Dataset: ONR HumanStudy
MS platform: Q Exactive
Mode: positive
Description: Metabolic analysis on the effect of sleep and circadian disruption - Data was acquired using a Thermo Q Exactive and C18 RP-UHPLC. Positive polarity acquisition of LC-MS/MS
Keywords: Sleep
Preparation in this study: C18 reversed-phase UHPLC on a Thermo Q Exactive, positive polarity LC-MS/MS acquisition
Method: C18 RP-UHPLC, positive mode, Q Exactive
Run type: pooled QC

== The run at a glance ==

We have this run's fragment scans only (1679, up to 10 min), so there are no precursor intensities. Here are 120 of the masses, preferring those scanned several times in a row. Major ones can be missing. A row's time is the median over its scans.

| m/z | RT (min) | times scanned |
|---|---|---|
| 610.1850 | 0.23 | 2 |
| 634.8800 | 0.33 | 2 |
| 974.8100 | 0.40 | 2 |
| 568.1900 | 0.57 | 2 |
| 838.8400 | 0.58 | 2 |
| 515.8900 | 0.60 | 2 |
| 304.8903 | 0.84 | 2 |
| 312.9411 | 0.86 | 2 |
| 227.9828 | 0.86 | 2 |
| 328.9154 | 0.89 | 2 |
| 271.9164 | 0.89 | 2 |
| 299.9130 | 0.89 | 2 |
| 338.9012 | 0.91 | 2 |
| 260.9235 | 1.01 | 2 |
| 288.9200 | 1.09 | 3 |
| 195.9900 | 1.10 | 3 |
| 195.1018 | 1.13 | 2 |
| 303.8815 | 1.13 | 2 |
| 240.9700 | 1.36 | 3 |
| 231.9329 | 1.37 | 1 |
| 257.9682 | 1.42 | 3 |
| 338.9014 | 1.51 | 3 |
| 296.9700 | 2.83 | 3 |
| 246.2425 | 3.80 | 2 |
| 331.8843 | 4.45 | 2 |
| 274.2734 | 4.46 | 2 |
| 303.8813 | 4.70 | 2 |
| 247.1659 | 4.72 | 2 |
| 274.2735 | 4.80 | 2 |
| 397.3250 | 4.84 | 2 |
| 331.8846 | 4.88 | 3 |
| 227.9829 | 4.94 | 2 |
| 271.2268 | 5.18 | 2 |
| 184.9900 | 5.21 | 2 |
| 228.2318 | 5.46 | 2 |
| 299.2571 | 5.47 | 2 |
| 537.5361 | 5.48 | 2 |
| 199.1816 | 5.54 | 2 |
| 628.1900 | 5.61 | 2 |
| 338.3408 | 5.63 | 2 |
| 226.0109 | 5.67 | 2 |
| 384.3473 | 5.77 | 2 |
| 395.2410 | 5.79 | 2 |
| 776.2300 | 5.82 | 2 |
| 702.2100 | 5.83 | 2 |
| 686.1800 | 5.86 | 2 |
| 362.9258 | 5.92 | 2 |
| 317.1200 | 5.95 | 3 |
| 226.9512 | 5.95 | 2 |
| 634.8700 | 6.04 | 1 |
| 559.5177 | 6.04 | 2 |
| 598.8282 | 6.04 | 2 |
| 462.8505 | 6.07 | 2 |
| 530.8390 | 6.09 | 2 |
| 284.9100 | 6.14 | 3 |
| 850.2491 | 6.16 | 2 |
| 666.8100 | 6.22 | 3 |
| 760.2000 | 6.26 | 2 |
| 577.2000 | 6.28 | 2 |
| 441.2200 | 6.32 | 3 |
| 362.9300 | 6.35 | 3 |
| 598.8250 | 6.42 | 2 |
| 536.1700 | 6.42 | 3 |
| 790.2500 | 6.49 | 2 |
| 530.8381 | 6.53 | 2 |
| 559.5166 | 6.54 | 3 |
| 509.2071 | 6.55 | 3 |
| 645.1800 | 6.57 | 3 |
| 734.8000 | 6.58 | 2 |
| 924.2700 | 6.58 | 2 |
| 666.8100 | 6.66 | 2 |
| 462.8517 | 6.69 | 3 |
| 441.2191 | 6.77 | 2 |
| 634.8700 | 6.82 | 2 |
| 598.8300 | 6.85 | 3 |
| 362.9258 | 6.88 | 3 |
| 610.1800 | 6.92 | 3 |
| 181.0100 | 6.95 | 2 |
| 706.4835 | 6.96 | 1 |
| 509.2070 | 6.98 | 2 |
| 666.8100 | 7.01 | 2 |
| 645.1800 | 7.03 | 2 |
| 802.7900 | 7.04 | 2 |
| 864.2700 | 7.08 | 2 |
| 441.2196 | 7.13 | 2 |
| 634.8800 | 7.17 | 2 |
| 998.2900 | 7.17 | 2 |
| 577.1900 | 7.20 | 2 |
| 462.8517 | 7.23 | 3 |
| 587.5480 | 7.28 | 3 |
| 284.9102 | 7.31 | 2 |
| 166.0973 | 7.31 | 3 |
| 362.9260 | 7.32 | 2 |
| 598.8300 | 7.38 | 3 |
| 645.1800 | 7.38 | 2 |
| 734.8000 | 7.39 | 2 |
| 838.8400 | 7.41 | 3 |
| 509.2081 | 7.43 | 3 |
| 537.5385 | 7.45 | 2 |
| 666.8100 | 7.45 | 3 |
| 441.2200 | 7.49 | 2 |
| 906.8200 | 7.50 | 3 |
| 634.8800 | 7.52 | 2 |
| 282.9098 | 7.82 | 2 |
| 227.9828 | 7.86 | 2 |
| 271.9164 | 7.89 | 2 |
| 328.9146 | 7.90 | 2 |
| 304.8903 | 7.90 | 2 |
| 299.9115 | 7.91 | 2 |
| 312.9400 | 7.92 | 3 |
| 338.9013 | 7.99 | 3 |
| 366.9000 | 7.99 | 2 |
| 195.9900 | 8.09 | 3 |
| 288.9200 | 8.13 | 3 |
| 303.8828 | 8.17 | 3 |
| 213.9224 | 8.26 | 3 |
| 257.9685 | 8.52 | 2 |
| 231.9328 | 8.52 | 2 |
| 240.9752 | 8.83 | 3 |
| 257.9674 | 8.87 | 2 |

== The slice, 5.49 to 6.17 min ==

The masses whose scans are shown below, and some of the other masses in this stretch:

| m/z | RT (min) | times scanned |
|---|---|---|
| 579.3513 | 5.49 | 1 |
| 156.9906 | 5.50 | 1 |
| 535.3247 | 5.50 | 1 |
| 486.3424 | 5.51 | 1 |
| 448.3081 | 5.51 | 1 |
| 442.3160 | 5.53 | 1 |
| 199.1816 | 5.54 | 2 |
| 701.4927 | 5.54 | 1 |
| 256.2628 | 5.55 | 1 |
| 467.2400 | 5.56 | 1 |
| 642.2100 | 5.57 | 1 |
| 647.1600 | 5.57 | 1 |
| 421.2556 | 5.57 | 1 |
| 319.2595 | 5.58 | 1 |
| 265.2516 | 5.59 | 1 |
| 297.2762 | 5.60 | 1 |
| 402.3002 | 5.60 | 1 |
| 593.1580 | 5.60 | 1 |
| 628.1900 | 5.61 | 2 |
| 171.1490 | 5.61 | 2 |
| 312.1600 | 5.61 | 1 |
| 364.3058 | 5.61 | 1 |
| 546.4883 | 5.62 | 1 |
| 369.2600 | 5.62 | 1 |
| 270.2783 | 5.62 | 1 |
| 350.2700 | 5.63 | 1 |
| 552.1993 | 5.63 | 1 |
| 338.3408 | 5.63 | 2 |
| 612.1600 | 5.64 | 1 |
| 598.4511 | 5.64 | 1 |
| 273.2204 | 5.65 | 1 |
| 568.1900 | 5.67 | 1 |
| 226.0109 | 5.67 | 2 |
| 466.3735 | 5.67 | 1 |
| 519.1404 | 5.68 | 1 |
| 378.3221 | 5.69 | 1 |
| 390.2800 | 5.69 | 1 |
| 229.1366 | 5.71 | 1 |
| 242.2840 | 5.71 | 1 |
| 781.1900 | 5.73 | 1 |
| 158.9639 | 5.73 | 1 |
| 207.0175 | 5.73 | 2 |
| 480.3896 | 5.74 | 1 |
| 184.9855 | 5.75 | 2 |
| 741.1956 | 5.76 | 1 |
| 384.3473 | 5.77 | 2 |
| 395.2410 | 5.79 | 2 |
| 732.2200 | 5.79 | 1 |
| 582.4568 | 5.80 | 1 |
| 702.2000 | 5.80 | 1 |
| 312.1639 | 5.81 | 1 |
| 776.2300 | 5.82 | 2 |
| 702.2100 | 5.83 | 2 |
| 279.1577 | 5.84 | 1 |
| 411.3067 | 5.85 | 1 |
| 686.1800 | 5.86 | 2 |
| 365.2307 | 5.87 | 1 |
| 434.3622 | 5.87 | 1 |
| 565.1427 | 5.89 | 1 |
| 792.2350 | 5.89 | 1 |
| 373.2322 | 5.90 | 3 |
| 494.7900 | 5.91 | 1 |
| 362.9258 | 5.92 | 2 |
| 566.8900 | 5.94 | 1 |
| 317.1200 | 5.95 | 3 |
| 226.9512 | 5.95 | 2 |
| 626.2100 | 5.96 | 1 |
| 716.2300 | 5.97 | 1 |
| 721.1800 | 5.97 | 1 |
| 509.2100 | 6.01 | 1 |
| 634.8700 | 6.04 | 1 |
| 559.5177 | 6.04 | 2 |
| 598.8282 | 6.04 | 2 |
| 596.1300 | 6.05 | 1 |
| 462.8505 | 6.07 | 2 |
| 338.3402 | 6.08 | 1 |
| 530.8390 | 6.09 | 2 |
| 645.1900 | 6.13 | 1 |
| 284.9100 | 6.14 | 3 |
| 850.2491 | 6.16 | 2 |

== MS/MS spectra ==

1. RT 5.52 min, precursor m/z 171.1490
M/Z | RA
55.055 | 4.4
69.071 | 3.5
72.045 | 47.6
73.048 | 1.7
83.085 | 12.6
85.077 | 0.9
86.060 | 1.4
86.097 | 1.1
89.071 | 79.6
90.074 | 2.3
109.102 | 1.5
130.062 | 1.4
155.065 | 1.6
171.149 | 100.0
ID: Ion C9H19N2O+, likely [M+H]+ of C9H18N2O; structure open.
Peak formulas, by exact mass:
  171.149: precursor
  89.071: C3H9N2O+
  83.085: C6H11+
  72.045: C3H6NO+
  69.071: C5H9+
  55.055: C4H7+
Ranked candidates for C9H18N2O [M+H]+:
  3-Cyclohexyl-1,1-dimethylurea, CN(C)C(=O)NC1CCCCC1 0.28
  none of these 0.72

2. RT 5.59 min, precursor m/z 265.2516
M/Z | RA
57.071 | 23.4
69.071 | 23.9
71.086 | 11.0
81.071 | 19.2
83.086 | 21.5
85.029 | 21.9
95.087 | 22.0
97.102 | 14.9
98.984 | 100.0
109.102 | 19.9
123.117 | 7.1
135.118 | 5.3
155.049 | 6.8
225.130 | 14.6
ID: Ion formula C18H33O+; adduct and structure open.
Peak formulas, by exact mass:
  135.118: C10H15+
  123.117: C9H15+
  109.102: C8H13+
  97.102: C7H13+
  95.087: C7H11+
  83.086: C6H11+
  81.071: C6H9+
  71.086: C5H11+
  69.071: C5H9+
  57.071: C4H9+

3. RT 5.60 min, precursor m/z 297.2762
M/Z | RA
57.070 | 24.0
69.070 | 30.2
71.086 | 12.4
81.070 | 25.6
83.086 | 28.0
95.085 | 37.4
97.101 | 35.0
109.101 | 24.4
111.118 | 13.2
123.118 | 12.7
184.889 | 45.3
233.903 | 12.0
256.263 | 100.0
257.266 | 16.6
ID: Ion C19H37O2+, likely [M+H]+ of C19H36O2; structure open.
Peak formulas, by exact mass:
  123.118: C9H15+
  111.118: C8H15+
  109.101: C8H13+
  97.101: C7H13+
  95.085: C7H11+
  83.086: C6H11+
  81.070: C6H9+
  71.086: C5H11+
  69.070: C5H9+
  57.070: C4H9+

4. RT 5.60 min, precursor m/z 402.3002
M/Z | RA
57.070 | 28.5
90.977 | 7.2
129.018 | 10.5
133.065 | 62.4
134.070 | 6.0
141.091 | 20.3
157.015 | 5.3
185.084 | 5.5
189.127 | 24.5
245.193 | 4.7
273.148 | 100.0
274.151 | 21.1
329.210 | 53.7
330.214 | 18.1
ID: Ion formula probably C23H41NNaO3+. This ion alone may not settle the call.
Peak formulas, by exact mass:
  329.210: C19H30NaO3+
  273.148: C15H22NaO3+
  189.127: C13H17O+
  141.091: C8H13O2+
  133.065: C9H9O+
  57.070: C4H9+

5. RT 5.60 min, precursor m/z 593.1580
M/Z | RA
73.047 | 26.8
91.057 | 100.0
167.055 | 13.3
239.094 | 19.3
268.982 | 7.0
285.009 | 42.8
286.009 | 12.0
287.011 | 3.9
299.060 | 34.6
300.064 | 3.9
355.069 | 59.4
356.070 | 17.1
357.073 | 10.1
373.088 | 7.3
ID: Reads as siloxane background ion.

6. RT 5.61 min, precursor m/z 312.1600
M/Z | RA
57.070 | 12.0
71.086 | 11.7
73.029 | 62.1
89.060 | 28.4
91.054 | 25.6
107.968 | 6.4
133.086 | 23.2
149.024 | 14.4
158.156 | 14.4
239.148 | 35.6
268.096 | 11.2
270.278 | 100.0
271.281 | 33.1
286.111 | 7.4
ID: No confident match or formula.

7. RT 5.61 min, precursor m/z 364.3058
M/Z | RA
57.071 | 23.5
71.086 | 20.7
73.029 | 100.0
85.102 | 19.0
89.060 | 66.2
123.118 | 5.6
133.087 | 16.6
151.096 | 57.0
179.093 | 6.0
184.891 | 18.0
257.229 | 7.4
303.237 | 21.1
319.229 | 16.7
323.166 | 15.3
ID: Tentatively 2-[2-(2-dodecoxyethoxy)ethoxy]ethyl formate, CCCCCCCCCCCCOCCOCCOCCOC=O or a related isomer (C19H38O5, [M+NH4]+).
Peak formulas, by exact mass:
  179.093: C7H15O5+
  151.096: C6H15O4+
  123.118: C9H15+
  85.102: C6H13+
  73.029: C3H5O2+
  71.086: C5H11+
  57.071: C4H9+

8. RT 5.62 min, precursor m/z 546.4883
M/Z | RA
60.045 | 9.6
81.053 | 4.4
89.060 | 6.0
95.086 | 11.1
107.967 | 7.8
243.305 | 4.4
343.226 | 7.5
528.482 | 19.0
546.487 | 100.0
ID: Ion formula probably C35H64NO3+.
Peak formulas, by exact mass:
  546.487: precursor
  528.482: C35H62NO2+
  95.086: C7H11+
  60.045: C2H6NO+

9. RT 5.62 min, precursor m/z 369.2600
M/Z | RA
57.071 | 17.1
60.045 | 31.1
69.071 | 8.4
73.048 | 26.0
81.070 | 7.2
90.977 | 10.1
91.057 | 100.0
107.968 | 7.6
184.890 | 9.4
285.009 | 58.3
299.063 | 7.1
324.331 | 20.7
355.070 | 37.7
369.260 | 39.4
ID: Elutes with scan 7, and together they fit one molecule, C19H38O5, as [M+NH4]+ there and [M+Na]+ here. So this ion is probably C19H38NaO5+.

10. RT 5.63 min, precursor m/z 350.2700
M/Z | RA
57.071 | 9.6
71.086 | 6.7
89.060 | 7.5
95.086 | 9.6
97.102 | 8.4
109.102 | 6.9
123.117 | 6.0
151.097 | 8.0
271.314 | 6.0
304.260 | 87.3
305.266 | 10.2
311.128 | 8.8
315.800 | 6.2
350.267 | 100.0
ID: Not annotated.

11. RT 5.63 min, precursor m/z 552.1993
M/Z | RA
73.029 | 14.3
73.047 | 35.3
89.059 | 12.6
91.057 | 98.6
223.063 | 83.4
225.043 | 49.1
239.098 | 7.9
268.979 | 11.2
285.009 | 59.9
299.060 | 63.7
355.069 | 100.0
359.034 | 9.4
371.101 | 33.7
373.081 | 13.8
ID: Reads as siloxane background ion.

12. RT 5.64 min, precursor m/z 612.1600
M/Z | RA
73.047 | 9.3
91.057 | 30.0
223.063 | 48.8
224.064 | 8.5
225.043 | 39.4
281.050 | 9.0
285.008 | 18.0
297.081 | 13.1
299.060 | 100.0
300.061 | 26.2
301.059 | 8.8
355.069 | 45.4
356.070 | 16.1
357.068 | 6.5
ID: Reads as siloxane background ion.

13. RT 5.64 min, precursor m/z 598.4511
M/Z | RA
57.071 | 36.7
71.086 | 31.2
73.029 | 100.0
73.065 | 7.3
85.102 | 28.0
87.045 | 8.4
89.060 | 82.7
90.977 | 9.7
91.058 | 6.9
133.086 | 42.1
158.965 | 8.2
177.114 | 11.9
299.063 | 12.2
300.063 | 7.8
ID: Ion C30H64NO10+, likely [M+NH4]+ of C30H60O10; structure open. A better scan would help confirm this.
Peak formulas, by exact mass:
  177.114: C8H17O4+
  133.086: C6H13O3+
  89.060: C4H9O2+
  87.045: C4H7O2+
  85.102: C6H13+
  73.065: C4H9O+
  73.029: C3H5O2+
  71.086: C5H11+
  57.071: C4H9+
Ranked candidates for C30H60O10 [M+NH4]+:
  CCCCCCCCCCCCCC(=O)OCCOCCOCCOCCOCCOCCOCCOCCO 0.42
  none of these 0.58

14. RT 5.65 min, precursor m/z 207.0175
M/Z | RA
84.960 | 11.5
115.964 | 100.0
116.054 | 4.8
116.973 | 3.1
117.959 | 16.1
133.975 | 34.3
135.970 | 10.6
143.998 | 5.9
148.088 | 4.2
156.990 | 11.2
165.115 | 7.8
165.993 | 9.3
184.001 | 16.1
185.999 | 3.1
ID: Reads as inorganic or metal-containing ion.

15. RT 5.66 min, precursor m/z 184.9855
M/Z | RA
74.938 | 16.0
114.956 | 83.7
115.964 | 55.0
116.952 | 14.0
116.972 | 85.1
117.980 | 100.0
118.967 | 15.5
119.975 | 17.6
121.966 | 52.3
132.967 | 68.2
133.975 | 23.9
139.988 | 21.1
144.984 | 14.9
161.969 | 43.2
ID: Reads as inorganic or metal-containing ion.

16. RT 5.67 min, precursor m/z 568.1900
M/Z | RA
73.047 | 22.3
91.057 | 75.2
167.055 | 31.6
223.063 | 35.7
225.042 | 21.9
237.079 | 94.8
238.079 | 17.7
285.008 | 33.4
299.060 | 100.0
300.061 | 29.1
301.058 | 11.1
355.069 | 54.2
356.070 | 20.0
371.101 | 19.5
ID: Reads as siloxane background ion.

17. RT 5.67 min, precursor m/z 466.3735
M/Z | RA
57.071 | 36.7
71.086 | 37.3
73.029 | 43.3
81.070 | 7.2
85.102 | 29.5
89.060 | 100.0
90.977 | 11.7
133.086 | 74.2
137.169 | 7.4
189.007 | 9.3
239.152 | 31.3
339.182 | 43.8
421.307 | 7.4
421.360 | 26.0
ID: Ion formula C24H52NO7+; adduct and structure open. A better scan would help confirm this.
Peak formulas, by exact mass:
  85.102: C6H13+
  81.070: C6H9+
  73.029: C3H5O2+
  71.086: C5H11+
  57.071: C4H9+

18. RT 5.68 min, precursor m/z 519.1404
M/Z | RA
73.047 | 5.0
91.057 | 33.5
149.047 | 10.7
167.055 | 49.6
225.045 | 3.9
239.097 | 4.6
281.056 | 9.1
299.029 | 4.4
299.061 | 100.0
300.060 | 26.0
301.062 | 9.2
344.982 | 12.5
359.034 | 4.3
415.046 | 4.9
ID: Reads as siloxane background ion.

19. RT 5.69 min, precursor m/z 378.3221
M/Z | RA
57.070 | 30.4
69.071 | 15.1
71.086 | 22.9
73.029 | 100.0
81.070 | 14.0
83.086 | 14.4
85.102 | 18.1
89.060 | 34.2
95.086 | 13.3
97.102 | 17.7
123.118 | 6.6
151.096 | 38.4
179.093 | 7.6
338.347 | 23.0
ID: Ion C20H44NO5+, likely [M+NH4]+ of C20H40O5; structure open.
Peak formulas, by exact mass:
  179.093: C7H15O5+
  151.096: C6H15O4+
  123.118: C9H15+
  97.102: C7H13+
  95.086: C7H11+
  85.102: C6H13+
  83.086: C6H11+
  81.070: C6H9+
  73.029: C3H5O2+
  71.086: C5H11+
  69.071: C5H9+
  57.070: C4H9+
Ranked candidates for C20H40O5 [M+NH4]+:
  CCCCCCCCCCCCCOCCOCCOCCOC=O (in silico) 0.17
  none of these 0.83

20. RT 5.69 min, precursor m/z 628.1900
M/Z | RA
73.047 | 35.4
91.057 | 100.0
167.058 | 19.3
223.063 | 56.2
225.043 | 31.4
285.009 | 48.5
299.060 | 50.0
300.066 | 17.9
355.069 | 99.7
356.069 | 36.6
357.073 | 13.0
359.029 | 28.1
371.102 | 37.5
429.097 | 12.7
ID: Reads as siloxane background ion.

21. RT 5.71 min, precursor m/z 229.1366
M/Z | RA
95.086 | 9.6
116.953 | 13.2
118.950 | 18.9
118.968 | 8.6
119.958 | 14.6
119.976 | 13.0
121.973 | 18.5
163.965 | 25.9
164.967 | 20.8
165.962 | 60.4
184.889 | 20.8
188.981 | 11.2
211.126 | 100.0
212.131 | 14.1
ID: Mass differences fit H2O to 211.126.

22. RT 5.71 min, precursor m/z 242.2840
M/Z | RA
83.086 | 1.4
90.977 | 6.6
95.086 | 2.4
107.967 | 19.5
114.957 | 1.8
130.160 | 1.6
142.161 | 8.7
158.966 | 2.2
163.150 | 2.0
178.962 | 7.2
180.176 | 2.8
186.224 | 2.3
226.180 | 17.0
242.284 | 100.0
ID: Ion formula probably C16H36N+.

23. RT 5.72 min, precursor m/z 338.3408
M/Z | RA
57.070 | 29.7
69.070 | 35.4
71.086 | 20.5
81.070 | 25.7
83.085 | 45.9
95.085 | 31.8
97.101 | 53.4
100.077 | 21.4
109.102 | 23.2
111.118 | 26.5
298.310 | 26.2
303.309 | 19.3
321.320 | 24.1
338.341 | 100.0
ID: Ion C22H44NO+, likely [M+H]+ of C22H43NO; structure open.
Peak formulas, by exact mass:
  338.341: precursor
  298.310: C19H40NO+
  111.118: C8H15+
  109.102: C8H13+
  100.077: C5H10NO+
  97.101: C7H13+
  95.085: C7H11+
  83.085: C6H11+
  81.070: C6H9+
  71.086: C5H11+
  69.070: C5H9+
  57.070: C4H9+

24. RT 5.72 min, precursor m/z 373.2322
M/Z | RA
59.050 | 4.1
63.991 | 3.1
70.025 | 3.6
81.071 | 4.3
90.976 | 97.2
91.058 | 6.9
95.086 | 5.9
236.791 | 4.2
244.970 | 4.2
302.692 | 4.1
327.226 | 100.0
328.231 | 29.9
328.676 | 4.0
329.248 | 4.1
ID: Mass differences fit CH2O2 to 327.226.

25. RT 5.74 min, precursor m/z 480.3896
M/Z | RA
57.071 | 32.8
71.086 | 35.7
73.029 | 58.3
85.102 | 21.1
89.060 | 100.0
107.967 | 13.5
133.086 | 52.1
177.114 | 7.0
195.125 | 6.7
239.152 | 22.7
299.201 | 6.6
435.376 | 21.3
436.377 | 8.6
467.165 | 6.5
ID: Ion formula C25H54NO7+; adduct and structure open.
Peak formulas, by exact mass:
  85.102: C6H13+
  73.029: C3H5O2+
  71.086: C5H11+
  57.071: C4H9+

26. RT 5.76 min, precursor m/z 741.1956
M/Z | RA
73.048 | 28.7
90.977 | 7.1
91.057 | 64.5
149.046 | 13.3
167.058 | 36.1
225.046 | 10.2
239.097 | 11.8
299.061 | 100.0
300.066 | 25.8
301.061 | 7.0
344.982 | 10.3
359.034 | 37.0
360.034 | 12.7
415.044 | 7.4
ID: Reads as siloxane background ion.

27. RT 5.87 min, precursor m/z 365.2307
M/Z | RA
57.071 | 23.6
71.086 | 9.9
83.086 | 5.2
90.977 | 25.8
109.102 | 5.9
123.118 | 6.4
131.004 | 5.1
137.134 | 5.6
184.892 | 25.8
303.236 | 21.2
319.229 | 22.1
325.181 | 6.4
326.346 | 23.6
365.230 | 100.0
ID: No confident match or formula.

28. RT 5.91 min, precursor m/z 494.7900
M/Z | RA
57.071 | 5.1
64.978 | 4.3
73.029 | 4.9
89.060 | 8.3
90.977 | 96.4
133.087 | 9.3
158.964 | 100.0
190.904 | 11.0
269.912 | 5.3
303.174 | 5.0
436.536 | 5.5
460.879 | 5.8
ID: Reads as inorganic or metal-containing ion.

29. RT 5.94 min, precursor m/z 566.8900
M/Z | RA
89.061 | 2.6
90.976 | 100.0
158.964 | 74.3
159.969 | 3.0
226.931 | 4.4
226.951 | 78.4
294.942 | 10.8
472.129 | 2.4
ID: Reads as salt cluster ion.

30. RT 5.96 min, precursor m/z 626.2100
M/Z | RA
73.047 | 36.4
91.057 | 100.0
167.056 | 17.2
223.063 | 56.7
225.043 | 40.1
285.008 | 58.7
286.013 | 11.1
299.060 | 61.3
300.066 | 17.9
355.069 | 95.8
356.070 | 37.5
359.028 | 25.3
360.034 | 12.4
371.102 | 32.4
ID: Reads as siloxane background ion.

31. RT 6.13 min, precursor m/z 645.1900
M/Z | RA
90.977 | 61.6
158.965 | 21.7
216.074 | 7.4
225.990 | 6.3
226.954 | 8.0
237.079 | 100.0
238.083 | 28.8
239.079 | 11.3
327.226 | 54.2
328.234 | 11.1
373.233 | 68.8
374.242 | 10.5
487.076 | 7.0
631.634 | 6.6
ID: Best formula C32H31F3N2O7S as [M+H]+; not identified further.
Peak formulas, by exact mass:
  239.079: C12H10F3N2+
  158.965: C4FN2O2S+

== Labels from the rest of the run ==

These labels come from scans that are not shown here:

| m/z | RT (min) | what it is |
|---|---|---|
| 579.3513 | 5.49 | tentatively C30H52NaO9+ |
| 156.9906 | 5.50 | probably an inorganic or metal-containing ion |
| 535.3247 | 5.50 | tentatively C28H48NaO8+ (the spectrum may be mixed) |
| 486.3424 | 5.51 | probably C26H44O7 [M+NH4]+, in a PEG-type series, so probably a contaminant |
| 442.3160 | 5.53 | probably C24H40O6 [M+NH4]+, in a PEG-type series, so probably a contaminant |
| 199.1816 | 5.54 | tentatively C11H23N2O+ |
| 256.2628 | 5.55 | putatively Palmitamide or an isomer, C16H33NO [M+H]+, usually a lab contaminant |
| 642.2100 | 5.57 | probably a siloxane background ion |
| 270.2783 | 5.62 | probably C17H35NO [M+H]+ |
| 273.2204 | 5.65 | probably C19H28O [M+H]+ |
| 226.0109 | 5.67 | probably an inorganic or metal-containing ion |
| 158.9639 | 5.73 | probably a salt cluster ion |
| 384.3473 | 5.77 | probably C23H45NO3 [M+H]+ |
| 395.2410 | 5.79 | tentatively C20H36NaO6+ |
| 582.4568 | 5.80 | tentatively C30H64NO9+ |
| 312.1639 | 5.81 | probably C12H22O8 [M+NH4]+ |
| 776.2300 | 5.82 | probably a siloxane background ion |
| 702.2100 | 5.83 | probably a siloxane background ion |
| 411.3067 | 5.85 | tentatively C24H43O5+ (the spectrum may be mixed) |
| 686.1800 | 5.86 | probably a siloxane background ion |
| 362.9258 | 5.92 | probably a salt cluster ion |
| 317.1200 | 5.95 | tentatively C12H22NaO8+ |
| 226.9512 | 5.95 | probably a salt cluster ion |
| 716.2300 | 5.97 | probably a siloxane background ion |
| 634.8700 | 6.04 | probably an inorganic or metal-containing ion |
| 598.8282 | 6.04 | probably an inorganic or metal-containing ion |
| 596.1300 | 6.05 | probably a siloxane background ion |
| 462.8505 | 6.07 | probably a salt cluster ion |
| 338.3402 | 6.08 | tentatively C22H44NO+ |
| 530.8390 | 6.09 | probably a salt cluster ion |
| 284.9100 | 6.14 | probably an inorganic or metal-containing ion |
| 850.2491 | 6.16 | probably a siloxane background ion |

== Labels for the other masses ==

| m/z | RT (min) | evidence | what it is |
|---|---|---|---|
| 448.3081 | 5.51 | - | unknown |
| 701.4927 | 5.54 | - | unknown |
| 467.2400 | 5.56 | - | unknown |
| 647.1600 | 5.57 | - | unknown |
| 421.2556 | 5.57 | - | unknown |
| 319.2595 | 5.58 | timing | probably [M+Na]+ of the molecule that gives 297.2762 (C19H36O2) |
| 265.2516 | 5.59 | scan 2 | C18H33O+ |
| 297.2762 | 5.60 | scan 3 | probably C19H36O2 [M+H]+ |
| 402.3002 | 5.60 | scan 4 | tentatively C23H41NNaO3+ |
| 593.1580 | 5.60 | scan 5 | probably a siloxane background ion |
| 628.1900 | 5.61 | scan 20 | probably a siloxane background ion |
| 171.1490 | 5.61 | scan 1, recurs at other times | probably C9H18N2O [M+H]+ (perhaps background, or a peak's tail) |
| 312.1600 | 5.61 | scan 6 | unknown |
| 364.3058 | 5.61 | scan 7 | tentatively 2-[2-(2-dodecoxyethoxy)ethoxy]ethyl formate or an isomer, C19H38O5 [M+NH4]+, usually a lab contaminant |
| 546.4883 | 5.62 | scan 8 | tentatively C35H64NO3+ |
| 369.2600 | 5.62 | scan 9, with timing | probably [M+Na]+ of the molecule that gives 364.3058 (tentatively 2-[2-(2-dodecoxyethoxy)ethoxy]ethyl formate or an isomer), usually a lab contaminant |
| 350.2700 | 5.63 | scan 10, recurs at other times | unknown (perhaps background, or a peak's tail) |
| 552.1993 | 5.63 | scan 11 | probably a siloxane background ion |
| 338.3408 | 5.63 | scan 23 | probably C22H43NO [M+H]+ |
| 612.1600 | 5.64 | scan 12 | probably a siloxane background ion |
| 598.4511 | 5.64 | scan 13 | probably C30H60O10 [M+NH4]+ |
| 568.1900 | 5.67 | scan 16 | probably a siloxane background ion |
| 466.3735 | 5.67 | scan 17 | probably C24H52NO7+ |
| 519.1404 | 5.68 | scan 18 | probably a siloxane background ion |
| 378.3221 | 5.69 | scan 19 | probably C20H40O5 [M+NH4]+ |
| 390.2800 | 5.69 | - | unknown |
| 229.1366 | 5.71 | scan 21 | unknown |
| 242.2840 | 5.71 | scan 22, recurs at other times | tentatively C16H36N+ (perhaps background, or a peak's tail) |
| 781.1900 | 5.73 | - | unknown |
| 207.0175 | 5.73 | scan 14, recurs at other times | probably an inorganic or metal-containing ion (perhaps background, or a peak's tail) |
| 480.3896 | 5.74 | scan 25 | C25H54NO7+ |
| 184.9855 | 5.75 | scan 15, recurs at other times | probably an inorganic or metal-containing ion (perhaps background, or a peak's tail) |
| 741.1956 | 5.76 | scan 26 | probably a siloxane background ion |
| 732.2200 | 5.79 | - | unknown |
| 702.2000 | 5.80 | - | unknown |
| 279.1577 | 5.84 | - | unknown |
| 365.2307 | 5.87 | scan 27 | unknown |
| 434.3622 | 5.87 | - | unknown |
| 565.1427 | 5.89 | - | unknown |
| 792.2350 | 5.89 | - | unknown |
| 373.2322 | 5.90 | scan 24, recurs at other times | unknown (perhaps background, or a peak's tail) |
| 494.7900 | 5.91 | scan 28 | probably an inorganic or metal-containing ion |
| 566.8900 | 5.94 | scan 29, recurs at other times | probably a salt cluster ion (perhaps background, or a peak's tail) |
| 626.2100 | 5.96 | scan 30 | probably a siloxane background ion |
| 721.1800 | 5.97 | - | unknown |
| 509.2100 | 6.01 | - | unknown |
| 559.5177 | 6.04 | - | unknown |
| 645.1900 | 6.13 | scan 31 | probably C32H31F3N2O7S [M+H]+ |

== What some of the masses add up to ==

- At 5.60 min, 2 masses probably come from one molecule, C19H36O2: 297.2762 [M+H]+ and 319.2595 [M+Na]+.
- At 5.61 min, 2 masses probably come from one molecule, tentatively 2-[2-(2-dodecoxyethoxy)ethoxy]ethyl formate or an isomer (C19H38O5), usually a lab contaminant: 364.3058 [M+NH4]+ and 369.2600 [M+Na]+.